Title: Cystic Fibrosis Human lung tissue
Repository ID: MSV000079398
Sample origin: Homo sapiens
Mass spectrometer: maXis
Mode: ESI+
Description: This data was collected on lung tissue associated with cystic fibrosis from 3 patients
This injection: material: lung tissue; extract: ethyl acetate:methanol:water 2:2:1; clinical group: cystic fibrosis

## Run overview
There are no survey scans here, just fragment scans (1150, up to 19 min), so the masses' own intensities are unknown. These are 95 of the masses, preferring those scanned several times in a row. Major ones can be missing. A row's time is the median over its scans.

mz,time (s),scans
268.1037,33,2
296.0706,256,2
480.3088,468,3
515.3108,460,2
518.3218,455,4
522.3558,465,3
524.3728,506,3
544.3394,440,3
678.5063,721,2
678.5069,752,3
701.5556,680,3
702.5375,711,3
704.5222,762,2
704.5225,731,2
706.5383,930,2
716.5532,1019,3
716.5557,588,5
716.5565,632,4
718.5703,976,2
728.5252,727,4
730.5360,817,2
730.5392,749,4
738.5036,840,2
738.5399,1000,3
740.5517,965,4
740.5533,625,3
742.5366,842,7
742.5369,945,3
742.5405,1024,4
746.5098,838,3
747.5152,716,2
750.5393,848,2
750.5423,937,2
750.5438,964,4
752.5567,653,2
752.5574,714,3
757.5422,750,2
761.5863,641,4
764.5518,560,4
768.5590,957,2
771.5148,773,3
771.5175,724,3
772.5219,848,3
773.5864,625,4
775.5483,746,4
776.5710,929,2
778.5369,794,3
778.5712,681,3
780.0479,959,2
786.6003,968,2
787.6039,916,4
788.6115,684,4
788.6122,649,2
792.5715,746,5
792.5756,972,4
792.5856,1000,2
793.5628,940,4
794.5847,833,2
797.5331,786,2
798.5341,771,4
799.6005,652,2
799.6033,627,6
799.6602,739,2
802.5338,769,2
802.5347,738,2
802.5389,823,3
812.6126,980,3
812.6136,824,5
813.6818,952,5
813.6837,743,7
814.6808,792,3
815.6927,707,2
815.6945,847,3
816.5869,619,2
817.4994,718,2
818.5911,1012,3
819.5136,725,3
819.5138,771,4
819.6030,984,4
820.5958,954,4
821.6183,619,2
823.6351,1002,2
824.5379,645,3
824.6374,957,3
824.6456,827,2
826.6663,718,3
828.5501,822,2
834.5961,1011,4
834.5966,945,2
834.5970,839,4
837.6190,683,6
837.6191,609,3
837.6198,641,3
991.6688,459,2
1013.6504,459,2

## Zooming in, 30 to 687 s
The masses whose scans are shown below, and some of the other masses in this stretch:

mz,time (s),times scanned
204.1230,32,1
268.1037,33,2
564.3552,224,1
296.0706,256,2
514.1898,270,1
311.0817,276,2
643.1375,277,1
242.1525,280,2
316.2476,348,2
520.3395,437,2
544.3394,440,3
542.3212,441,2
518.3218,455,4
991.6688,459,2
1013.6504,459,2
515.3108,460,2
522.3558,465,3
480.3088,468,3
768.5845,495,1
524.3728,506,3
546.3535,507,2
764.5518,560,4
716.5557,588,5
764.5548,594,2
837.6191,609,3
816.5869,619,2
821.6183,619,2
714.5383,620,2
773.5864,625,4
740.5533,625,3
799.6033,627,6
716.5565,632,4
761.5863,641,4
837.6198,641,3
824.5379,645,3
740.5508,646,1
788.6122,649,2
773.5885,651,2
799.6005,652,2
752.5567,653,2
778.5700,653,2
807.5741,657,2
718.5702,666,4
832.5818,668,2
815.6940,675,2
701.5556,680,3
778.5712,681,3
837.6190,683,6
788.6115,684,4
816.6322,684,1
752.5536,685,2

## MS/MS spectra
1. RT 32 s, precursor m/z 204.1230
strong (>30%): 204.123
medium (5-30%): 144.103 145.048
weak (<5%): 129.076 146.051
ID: Ion formula C9H18NO4+; adduct and structure open. A better scan would help confirm this.

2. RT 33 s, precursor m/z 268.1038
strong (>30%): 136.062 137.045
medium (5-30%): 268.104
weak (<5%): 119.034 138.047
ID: [M+H]+ of C10H13N5O4, probably Adenosine, Nc1ncnc2c1ncn2C1OC(CO)C(O)C1O. Class: Purine nucleosides.
Structure candidates for C10H13N5O4 [M+H]+, most likely first:
  Adenosine, Nc1ncnc2c1ncn2C1OC(CO)C(O)C1O (0.84)
  other (0.16)
Fragment ions:
  136.062 = C5H6N5+ protonated adenine
  137.045 = C5H5N4O+ (C5H9NO3 lost)
  268.104 = C10H14N5O4+ precursor

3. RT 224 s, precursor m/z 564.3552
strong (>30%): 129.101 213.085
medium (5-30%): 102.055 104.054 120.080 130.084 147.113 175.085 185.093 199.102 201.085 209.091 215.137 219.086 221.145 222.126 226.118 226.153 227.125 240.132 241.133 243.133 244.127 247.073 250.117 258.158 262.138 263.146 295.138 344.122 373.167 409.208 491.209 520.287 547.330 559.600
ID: Ion formula probably C24H54NO13+. A better scan would help confirm this. Much of the strong signal is not assigned to this ion.

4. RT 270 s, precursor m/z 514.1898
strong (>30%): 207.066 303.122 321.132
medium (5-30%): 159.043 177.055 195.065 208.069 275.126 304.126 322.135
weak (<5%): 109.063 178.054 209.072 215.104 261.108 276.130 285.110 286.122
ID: Likely mycophenolic acid acyl glucuronide, COc1c(C)c2c(c(O)c1CC=C(C)CCC(=O)OC1OC(C(=O)O)C(O)C(O)C1O)C(=O)OC2 or a close isomer (C23H28O12, [M+NH4]+).
Fragment ions:
  159.043 = C10H7O2+
  177.055 = C10H9O3+
  195.065 = C10H11O4+
  207.066 = C11H11O4+
  275.126 = C16H19O4+
  285.110 = C17H17O4+
  303.122 = C17H19O5+
  321.132 = C17H21O6+ (C6H11NO6 lost)

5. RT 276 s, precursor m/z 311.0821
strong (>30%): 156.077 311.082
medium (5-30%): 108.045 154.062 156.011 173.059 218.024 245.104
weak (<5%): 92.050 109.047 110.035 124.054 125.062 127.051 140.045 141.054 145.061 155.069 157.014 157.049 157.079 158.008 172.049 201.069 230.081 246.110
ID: [M+H]+ of C12H14N4O4S, probably Sulfadimethoxine, COc1cc(NS(=O)(=O)c2ccc(N)cc2)nc(OC)n1. Class: Benzene and substituted derivatives.
Structure candidates for C12H14N4O4S [M+H]+, most likely first:
  Sulfadimethoxine, COc1cc(NS(=O)(=O)c2ccc(N)cc2)nc(OC)n1 (0.78)
  sulphamoprine, COc1cc(OC)nc(NS(=O)(=O)c2ccc(N)cc2)n1 (0.09)
  Sulfadoxine, COc1ncnc(NS(=O)(=O)c2ccc(N)cc2)c1OC (0.05)
  other (0.08)
Fragment ions:
  92.050 = C6H6N+
  108.045 = C6H6NO+
  127.051 = C5H7N2O2+ (C7H8N2O2S lost)
  141.054 = C7H9O3+ (C5H6N4OS lost)
  154.062 = C6H8N3O2+ (C6H7NO2S lost)
  156.011 = C6H6NO2S+ (C6H9N3O2 lost)
  156.077 = C6H10N3O2+ (C6H5NO2S lost)
  218.024 = C6H8N3O4S+ (C6H7N lost)
  245.104 = C12H13N4O2+ (H2O2S lost)
  311.082 = C12H15N4O4S+ precursor

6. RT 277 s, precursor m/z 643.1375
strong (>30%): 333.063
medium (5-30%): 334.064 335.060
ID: Appears at about the same time as scan 5, and together they fit one molecule, C12H14N4O4S, as [M+H]+ there and [2M+Na]+ here. The ion is then C24H28N8NaO8S2+.

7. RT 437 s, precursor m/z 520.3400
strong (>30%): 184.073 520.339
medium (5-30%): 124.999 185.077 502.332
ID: Likely formula C26H50NO7P ([M+H]+, ion C26H51NO7P+). Class: Glycerophospholipids.
Fragment ions:
  502.332 = C26H49NO6P+ (H2O lost)
  520.339 = C26H51NO7P+ precursor

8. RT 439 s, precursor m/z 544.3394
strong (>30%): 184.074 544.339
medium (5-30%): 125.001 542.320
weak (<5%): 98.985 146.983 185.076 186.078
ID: A weak lead: LPC 20:4, C28H50NO7P, [M+H]+.

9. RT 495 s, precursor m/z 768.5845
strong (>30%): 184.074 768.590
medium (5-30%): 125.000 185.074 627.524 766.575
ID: Ion formula probably C44H83NO7P+. Class: Glycerophospholipids.

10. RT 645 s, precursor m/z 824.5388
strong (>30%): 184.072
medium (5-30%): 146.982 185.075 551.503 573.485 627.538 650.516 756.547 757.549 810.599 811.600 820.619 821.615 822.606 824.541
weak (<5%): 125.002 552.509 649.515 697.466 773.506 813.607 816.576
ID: Ion formula probably C45H79NO10P+.
Fragment ions:
  551.503 = C35H67O4+
  573.485 = C37H65O4+
  627.538 = C41H71O4+ (C4H8NO6P lost)
  824.541 = C45H79NO10P+ precursor

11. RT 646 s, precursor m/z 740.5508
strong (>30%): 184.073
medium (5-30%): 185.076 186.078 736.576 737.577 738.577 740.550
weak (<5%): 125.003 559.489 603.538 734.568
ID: Ion formula probably C40H80NNaO7P+. Another ion of the same compound would help confirm this.
Fragment ions:
  603.538 = C39H71O4+
  740.550 = C40H80NNaO7P+ precursor

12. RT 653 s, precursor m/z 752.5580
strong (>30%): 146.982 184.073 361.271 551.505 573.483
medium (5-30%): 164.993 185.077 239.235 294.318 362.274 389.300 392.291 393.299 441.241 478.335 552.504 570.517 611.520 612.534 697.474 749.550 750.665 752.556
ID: Ion formula probably C43H79NO7P+.
Fragment ions:
  294.318 = C20H40N+
  361.271 = C23H37O3+
  392.291 = C20H43NO4P+
  393.299 = C24H41O4+
  441.241 = C23H38O6P+
  551.505 = C35H67O4+
  612.534 = C40H70NO3+ (C3H9O4P lost)
  752.556 = C43H79NO7P+ precursor

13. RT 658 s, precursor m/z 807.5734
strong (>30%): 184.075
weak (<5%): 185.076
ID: Likely the lipid PC 38:6 (C46H80NO8P, [M+H]+). The selected precursor is its M+1 isotope peak.

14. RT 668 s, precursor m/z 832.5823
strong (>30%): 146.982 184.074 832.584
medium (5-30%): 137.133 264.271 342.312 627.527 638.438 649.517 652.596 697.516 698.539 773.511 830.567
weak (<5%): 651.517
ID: Likely formula C48H82NO8P ([M+H]+, ion C48H83NO8P+). A better scan would help confirm this.
Fragment ions:
  137.133 = C10H17+
  773.511 = C45H74O8P+ (C3H9N lost)
  832.584 = C48H83NO8P+ precursor

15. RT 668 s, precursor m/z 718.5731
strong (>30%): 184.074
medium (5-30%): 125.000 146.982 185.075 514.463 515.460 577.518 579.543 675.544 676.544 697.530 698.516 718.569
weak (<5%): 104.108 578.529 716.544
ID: Likely the lipid PC O-32:1 (C40H80NO7P, [M+H]+).
Fragment ions:
  104.108 = C5H14NO+
  515.460 = C31H64O3P+
  577.518 = C37H69O4+
  578.529 = C33H73NO4P+ (C7H8O3 lost)
  718.569 = C40H81NO7P+ precursor

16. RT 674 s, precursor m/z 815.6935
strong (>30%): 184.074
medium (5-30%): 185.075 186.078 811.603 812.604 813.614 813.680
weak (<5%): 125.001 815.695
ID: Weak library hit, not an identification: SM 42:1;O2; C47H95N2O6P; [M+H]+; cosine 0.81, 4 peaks.

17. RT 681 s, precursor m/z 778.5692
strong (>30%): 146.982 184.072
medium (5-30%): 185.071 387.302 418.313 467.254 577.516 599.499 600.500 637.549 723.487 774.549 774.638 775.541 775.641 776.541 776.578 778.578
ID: Ion formula probably C45H81NO7P+. A better scan would help confirm this. Much of the strong signal is not assigned to this ion.

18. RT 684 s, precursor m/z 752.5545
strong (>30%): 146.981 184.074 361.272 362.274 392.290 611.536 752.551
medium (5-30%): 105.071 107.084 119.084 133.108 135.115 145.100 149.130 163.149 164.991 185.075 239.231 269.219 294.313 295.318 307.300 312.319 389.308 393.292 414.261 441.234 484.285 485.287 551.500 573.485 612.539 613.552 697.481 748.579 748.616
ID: Ion formula probably C43H79NO7P+. Class: Glycerophospholipids.
Fragment ions:
  105.071 = C8H9+
  107.084 = C8H11+
  145.100 = C11H13+
  163.149 = C12H19+
  294.313 = C20H40N+
  307.300 = C21H39O+
  361.272 = C23H37O3+
  392.290 = C20H43NO4P+
  414.261 = C18H41NO7P+
  484.285 = C25H43NO6P+
  573.485 = C37H65O4+ (C6H14NO3P lost)
  611.536 = C41H71O3+ (C2H8NO4P lost)
  752.551 = C43H79NO7P+ precursor

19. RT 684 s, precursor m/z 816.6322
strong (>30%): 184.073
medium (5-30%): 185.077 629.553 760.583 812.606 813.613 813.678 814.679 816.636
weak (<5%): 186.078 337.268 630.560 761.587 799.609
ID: Ion formula probably C45H88N2O8P+.

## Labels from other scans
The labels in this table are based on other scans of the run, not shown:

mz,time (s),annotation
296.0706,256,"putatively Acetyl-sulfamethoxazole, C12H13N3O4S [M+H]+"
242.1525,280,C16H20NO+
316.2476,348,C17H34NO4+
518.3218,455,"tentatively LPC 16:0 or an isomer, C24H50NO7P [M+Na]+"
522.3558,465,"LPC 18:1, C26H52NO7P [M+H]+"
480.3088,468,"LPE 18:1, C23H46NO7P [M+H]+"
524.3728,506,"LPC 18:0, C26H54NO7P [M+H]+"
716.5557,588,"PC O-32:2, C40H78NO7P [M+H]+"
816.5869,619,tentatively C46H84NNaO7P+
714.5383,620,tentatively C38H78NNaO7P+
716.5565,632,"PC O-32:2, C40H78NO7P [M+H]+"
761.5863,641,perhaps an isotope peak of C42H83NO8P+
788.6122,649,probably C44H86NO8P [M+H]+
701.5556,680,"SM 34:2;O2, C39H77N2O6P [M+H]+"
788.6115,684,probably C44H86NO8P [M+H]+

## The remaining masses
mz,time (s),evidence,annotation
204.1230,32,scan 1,probably C9H18NO4+
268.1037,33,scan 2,"likely Adenosine, C10H13N5O4 [M+H]+"
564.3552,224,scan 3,tentatively C24H54NO13+ (the spectrum may be mixed)
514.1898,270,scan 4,"likely mycophenolic acid acyl glucuronide or an isomer, C23H28O12 [M+NH4]+"
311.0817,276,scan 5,"likely Sulfadimethoxine, C12H14N4O4S [M+H]+, often an added standard"
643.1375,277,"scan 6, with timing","probably [2M+Na]+ of the molecule that gives 311.0817 (likely Sulfadimethoxine), often an added standard"
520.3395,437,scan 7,probably C26H50NO7P [M+H]+
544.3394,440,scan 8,"tentatively LPC 20:4, C28H50NO7P [M+H]+"
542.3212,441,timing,probably [M+Na]+ of the molecule that gives 520.3395 (C26H50NO7P)
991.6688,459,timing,probably [2M+H]+ of the molecule that gives 518.3218 (tentatively LPC 16:0 or an isomer)
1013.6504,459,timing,probably [2M+Na]+ of the molecule that gives 518.3218 (tentatively LPC 16:0 or an isomer)
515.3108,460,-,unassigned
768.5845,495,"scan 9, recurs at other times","tentatively C44H83NO7P+ (perhaps background, or a peak's tail)"
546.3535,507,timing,probably [M+Na]+ of the molecule that gives 524.3728 (LPC 18:0)
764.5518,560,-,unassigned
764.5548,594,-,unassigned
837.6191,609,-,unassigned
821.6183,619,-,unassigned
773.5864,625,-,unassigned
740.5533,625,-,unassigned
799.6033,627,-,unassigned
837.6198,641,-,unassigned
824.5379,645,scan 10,tentatively C45H79NO10P+
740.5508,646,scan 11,tentatively C40H80NNaO7P+
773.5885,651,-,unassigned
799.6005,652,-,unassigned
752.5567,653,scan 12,tentatively C43H79NO7P+
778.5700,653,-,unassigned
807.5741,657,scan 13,perhaps an isotope peak of C46H81NO8P+
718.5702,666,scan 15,"likely PC O-32:1, C40H80NO7P [M+H]+"
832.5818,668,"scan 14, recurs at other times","probably C48H82NO8P [M+H]+ (perhaps background, or a peak's tail)"
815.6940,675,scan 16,unassigned
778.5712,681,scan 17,tentatively C45H81NO7P+ (the spectrum may be mixed)
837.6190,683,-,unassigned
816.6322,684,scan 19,perhaps an isotope peak of C45H88N2O8P+
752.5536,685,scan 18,tentatively C43H79NO7P+

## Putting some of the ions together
- At 276 s, 2 masses probably come from one molecule, likely Sulfadimethoxine (C12H14N4O4S), often an added standard: 311.0817 [M+H]+ and 643.1375 [2M+Na]+.
- At 437 s, 2 masses probably come from one molecule, C26H50NO7P: 520.3395 [M+H]+ and 542.3212 [M+Na]+.
- At 455 s, 3 masses probably come from one molecule, tentatively LPC 16:0 or an isomer (C24H50NO7P): 518.3218 [M+Na]+, 991.6688 [2M+H]+ and 1013.6504 [2M+Na]+.
- At 506 s, 2 masses probably come from one molecule, LPC 18:0 (C26H54NO7P): 524.3728 [M+H]+ and 546.3535 [M+Na]+.